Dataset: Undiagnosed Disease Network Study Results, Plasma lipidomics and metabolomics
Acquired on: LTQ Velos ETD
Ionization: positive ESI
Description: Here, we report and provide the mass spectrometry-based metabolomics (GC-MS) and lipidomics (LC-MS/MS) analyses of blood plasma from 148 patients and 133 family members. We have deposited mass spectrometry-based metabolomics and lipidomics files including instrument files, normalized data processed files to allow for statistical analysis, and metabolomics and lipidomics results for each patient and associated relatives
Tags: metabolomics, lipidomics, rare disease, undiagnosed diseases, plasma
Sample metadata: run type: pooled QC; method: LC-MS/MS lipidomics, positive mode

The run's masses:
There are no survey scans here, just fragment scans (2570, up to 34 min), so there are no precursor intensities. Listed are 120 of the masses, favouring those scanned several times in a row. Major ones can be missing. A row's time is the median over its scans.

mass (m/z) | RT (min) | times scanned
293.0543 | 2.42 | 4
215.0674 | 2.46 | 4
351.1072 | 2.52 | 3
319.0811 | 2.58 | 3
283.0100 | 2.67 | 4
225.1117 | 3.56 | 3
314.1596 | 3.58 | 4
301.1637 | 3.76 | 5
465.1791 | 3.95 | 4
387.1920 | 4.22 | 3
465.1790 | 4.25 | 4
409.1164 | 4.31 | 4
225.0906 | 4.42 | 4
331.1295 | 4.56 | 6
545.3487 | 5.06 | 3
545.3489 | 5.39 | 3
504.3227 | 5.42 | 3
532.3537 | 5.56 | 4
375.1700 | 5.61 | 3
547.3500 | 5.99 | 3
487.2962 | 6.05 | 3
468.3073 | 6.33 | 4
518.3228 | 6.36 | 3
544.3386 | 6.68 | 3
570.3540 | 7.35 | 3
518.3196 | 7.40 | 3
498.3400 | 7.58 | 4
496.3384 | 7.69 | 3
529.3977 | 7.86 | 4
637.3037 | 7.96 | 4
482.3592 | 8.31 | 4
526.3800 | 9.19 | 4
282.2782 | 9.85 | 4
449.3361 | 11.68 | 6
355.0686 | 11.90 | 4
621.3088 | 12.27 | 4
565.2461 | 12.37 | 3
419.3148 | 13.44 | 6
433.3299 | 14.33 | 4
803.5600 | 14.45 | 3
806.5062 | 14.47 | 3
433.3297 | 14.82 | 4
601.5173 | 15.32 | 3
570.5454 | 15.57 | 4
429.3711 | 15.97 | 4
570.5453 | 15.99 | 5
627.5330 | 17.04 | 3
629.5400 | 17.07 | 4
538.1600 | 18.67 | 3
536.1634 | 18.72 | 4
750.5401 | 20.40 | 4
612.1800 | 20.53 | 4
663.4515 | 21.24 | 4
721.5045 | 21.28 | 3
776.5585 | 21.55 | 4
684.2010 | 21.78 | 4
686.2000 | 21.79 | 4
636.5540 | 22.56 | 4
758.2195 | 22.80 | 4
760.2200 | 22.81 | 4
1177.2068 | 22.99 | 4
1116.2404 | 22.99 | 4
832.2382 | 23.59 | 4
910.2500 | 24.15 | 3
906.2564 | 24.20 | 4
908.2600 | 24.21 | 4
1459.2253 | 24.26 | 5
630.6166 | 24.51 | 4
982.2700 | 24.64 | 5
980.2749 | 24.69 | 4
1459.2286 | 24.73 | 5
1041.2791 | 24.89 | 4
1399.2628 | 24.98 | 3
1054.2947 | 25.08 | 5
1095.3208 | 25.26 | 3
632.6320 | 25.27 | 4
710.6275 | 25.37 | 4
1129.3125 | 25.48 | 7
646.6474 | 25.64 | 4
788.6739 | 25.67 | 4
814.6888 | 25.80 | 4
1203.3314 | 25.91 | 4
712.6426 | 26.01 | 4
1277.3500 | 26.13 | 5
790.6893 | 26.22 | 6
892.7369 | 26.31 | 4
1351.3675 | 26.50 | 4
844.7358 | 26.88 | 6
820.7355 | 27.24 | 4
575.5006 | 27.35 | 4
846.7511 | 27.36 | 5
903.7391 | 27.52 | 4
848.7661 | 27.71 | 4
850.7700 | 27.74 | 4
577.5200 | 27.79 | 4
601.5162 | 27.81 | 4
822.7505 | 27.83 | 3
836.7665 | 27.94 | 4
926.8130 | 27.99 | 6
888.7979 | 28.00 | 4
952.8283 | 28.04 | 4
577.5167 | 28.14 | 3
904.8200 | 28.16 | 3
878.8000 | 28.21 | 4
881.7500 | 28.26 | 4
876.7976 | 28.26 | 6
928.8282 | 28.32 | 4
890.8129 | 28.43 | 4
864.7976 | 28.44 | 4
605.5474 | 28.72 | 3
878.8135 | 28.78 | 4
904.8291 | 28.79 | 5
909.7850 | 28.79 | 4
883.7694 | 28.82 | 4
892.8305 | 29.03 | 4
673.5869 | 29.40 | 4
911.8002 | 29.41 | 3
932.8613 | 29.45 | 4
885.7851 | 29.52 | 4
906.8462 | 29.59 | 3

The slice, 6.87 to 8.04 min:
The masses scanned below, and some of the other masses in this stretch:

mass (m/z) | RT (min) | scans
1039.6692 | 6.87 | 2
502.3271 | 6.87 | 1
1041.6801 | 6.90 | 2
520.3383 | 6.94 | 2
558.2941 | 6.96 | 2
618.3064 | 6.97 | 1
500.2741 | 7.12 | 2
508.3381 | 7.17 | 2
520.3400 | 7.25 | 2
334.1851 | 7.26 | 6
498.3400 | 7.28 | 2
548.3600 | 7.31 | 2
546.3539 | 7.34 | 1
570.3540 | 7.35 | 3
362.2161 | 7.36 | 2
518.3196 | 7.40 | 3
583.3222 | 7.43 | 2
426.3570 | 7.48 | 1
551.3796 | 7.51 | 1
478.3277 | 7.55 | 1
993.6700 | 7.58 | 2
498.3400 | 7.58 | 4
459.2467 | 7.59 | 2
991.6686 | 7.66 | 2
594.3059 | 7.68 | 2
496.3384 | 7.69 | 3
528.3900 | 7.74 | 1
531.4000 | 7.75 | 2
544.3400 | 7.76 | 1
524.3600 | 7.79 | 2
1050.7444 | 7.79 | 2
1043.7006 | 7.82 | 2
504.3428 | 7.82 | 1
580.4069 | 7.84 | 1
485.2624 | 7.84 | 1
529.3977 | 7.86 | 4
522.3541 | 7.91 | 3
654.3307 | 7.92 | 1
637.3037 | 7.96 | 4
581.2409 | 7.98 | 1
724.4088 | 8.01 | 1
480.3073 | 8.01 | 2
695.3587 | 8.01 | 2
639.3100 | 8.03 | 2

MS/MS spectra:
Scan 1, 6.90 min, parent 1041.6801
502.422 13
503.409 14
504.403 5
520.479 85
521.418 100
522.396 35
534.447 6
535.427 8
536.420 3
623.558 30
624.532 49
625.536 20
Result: Tentative composition C52H101N2O14P2+. What was isolated is the M+2 isotope of that ion.

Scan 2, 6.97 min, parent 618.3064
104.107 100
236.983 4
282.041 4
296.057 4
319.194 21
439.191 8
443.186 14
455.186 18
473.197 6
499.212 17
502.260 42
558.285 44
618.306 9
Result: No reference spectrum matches. No formula scored well. Mass differences fit C2H4O2 to 558.285. Low-mass fragments fit 104.107 C5H14NO+. Often a marker: 104.107 (choline); isomers are possible.

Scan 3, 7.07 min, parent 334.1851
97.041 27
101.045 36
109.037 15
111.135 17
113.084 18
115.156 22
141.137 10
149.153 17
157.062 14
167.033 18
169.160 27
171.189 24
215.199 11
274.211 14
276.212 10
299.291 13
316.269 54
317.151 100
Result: Composition C15H28NO7+; not identified further. This scan alone may not settle the call.

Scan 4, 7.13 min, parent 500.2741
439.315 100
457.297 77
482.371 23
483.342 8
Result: Tentative composition C23H44NNaO7P+. Another ion of the same compound would help confirm this. Some main peaks are unassigned, so the spectrum may be mixed.

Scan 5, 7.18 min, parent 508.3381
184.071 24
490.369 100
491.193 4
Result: Tentative composition C25H51NO7P+. Some main peaks are unassigned, so the spectrum may be mixed.

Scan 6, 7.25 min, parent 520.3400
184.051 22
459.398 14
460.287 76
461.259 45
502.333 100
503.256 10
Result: Tentative composition C26H51NO7P+. This scan alone may not settle the call.

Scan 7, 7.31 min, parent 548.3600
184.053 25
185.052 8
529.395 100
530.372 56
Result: Composition C28H53NO7P+; not identified further. What was isolated is the M+2 isotope of that ion.

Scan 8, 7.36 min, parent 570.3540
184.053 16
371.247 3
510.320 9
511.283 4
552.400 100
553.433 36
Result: Composition C30H53NO7P+; not identified further. This scan alone may not settle the call. Some main peaks are unassigned, so the spectrum may be mixed.

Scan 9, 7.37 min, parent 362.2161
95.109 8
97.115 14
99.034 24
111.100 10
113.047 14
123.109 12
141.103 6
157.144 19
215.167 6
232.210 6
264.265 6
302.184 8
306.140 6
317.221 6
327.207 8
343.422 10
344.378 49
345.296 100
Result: Composition C17H32NO7+; not identified further. This scan alone may not settle the call.

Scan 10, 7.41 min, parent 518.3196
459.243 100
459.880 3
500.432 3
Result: Composition C24H50NNaO7P+; not identified further. This scan alone may not settle the call. Some main peaks are unassigned, so the spectrum may be mixed.

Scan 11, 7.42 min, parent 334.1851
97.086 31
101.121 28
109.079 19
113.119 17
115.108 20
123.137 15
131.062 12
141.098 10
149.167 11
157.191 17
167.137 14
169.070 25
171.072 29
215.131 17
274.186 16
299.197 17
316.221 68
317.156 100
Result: Composition C15H28NO7+; not identified further. This scan alone may not settle the call.

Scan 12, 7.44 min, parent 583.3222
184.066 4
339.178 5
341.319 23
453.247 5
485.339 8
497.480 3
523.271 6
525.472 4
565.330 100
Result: Tentative composition C32H48NaO8+. Some main peaks are unassigned, so the spectrum may be mixed.

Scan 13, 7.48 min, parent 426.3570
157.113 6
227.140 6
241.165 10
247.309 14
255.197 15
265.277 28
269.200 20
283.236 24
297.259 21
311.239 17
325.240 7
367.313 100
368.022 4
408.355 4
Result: Tentative composition C25H48NO4+. This scan alone may not settle the call.

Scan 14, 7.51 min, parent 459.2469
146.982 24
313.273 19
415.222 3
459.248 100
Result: [M+Na]+ of C21H41O7P; a weak lead is C=COP(=O)(O)OCC(O)COC(=O)CCCCCCCCCCCCCCC or something close to it.
Peaks: m/z 459.248 precursor | m/z 313.273 C19H37O3+ | m/z 146.982 C2H5NaO4P+
Structure candidates for C21H41O7P [M+Na]+, most likely first: C=COP(=O)(O)OCC(O)COC(=O)CCCCCCCCCCCCCCC, p=25% | CCCCCCCCCCCCCCCC(=O)OCC(O)COP1(=O)OCCO1 (in silico), p=10% | not listed, p=65%

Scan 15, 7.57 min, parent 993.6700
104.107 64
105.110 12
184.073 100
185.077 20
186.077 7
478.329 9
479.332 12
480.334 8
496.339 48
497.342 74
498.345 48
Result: Tentative composition C48H101N2O14P2+. What was isolated is the M+2 isotope of that ion.

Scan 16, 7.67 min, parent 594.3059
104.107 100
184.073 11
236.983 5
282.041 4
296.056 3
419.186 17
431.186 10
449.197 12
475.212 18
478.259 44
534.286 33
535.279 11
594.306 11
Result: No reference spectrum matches. Formula candidates: C29H49NNaO8S+ 0.19. Mass differences fit C2H4O2 to 534.286. Low-mass fragments fit 104.107 C5H14NO+. Often a marker: 104.107 (choline); isomers are possible.

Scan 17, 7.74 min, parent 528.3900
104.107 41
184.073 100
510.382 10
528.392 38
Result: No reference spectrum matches. No formula scored well. Mass differences fit H2O to 510.382. Low-mass fragments fit 104.107 C5H14NO+. Often a marker: 104.107 (choline); isomers are possible.

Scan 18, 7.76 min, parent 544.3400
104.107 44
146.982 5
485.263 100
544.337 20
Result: A weak lead: LPC 20:4, C28H50NO7P, [M+H]+. This scan alone may not settle the call.
Peaks: m/z 544.337 precursor | m/z 485.263 C25H42O7P+ (C3H9N lost) | m/z 104.107 C5H14NO+

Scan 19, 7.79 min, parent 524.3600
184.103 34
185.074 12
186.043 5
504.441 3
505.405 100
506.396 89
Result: Composition C26H53NO7P+; not identified further. What was isolated is the M+2 isotope of that ion.

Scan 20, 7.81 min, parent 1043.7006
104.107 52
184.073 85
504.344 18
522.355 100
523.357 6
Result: Composition C52H105N2O14P2+; not identified further.
Peaks: m/z 184.073 C5H15NO4P+ | m/z 104.107 C5H14NO+

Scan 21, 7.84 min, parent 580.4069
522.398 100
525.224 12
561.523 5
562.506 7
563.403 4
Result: Tentative composition C28H59N3O7P+. This scan alone may not settle the call. Some main peaks are unassigned, so the spectrum may be mixed.

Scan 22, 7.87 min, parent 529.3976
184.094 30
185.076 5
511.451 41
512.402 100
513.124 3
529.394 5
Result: Tentative composition C32H53N2O4+. Some main peaks are unassigned, so the spectrum may be mixed.

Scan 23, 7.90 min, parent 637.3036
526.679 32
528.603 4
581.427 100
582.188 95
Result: Tentative composition C33H51O8P2+. Another ion of the same compound would help confirm this. Some main peaks are unassigned, so the spectrum may be mixed.

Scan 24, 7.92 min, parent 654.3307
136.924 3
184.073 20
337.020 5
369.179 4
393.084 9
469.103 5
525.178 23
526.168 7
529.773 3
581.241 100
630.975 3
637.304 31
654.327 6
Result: Tentative composition C33H54NO8P2+.
Peaks: m/z 654.327 precursor | m/z 637.304 C33H51O8P2+ (NH3 lost) | m/z 581.241 C29H43O8P2+ (C4H11N lost) | m/z 525.178 C25H35O8P2+ | m/z 393.084 C15H23O8P2+ | m/z 184.073 C5H15NO4P+
Structure candidates for C33H50O8P2 [M+NH4]+, most likely first: CC(C)(C)c1ccc(OP2(=O)OCC3(CO2)COP(=O)(Oc2ccc(C(C)(C)C)cc2C(C)(C)C)OC3)c(C(C)(C)C)c1, p=33% | not listed, p=67%

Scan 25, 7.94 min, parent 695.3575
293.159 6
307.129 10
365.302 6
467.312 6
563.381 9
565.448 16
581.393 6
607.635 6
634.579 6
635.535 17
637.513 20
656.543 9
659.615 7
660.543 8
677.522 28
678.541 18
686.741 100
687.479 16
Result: Tentative composition C35H57N2O8P2+. Another ion of the same compound would help confirm this. Some main peaks are unassigned, so the spectrum may be mixed.

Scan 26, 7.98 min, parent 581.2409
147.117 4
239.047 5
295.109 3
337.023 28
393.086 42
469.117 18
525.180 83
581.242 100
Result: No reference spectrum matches. Formula candidates: C29H43O8P2+ 0.19. Mass differences fit C4H8 to 525.180. Low-mass fragments fit 147.117 C11H15+.

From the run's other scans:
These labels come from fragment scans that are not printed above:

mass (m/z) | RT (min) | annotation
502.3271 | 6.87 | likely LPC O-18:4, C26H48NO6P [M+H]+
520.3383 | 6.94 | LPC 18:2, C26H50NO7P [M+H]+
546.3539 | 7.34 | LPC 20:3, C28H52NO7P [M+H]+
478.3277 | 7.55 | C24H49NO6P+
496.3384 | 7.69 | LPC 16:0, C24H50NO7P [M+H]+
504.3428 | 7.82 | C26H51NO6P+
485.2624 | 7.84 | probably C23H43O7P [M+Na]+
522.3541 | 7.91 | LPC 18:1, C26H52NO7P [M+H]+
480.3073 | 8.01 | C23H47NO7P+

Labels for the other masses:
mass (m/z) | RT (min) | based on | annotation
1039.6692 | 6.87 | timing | probably [2M+H]+ of the molecule that gives 520.3383 (LPC 18:2)
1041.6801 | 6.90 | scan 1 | perhaps an isotope peak of C52H101N2O14P2+
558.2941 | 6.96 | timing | probably [M+K]+ of the molecule that gives 520.3383 (LPC 18:2)
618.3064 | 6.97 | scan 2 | no label
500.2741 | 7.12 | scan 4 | tentatively C23H44NNaO7P+ (the spectrum may be mixed)
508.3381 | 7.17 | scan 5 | tentatively C25H51NO7P+ (the spectrum may be mixed)
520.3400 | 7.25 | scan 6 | tentatively C26H51NO7P+
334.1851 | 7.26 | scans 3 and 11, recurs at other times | probably C15H28NO7+ (perhaps background, or a peak's tail)
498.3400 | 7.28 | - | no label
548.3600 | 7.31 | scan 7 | perhaps an isotope peak of C28H53NO7P+
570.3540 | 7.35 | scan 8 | probably C30H53NO7P+ (the spectrum may be mixed)
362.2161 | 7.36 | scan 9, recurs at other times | probably C17H32NO7+ (perhaps background, or a peak's tail)
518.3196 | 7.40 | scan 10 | probably C24H50NNaO7P+ (the spectrum may be mixed)
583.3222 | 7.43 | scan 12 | tentatively C32H48NaO8+ (the spectrum may be mixed)
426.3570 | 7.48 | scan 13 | tentatively C25H48NO4+
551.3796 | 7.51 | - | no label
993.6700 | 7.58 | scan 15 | perhaps an isotope peak of C48H101N2O14P2+
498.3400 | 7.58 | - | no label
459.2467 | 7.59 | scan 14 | tentatively C=COP(=O)(O)OCC(O)COC(=O)CCCCCCCCCCCCCCC or an isomer, C21H41O7P [M+Na]+
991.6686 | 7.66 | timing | probably [2M+H]+ of the molecule that gives 496.3384 (LPC 16:0)
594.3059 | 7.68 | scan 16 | no label
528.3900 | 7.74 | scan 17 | no label
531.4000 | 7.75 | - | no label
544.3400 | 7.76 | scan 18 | tentatively LPC 20:4, C28H50NO7P [M+H]+
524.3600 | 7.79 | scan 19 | perhaps an isotope peak of C26H53NO7P+
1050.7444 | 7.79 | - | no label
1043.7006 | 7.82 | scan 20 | C52H105N2O14P2+
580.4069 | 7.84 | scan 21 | tentatively C28H59N3O7P+ (the spectrum may be mixed)
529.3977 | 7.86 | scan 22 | tentatively C32H53N2O4+ (the spectrum may be mixed)
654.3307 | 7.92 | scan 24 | tentatively C33H54NO8P2+
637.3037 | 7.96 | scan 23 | tentatively C33H51O8P2+ (the spectrum may be mixed)
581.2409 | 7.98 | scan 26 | no label
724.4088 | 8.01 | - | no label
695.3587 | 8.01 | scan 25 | tentatively C35H57N2O8P2+ (the spectrum may be mixed)
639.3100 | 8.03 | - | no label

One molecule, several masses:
- At 6.94 min, 3 masses probably come from one molecule, LPC 18:2 (C26H50NO7P): 520.3383 [M+H]+, 558.2941 [M+K]+ and 1039.6692 [2M+H]+.
- At 7.69 min, 2 masses probably come from one molecule, LPC 16:0 (C24H50NO7P): 496.3384 [M+H]+ and 991.6686 [2M+H]+.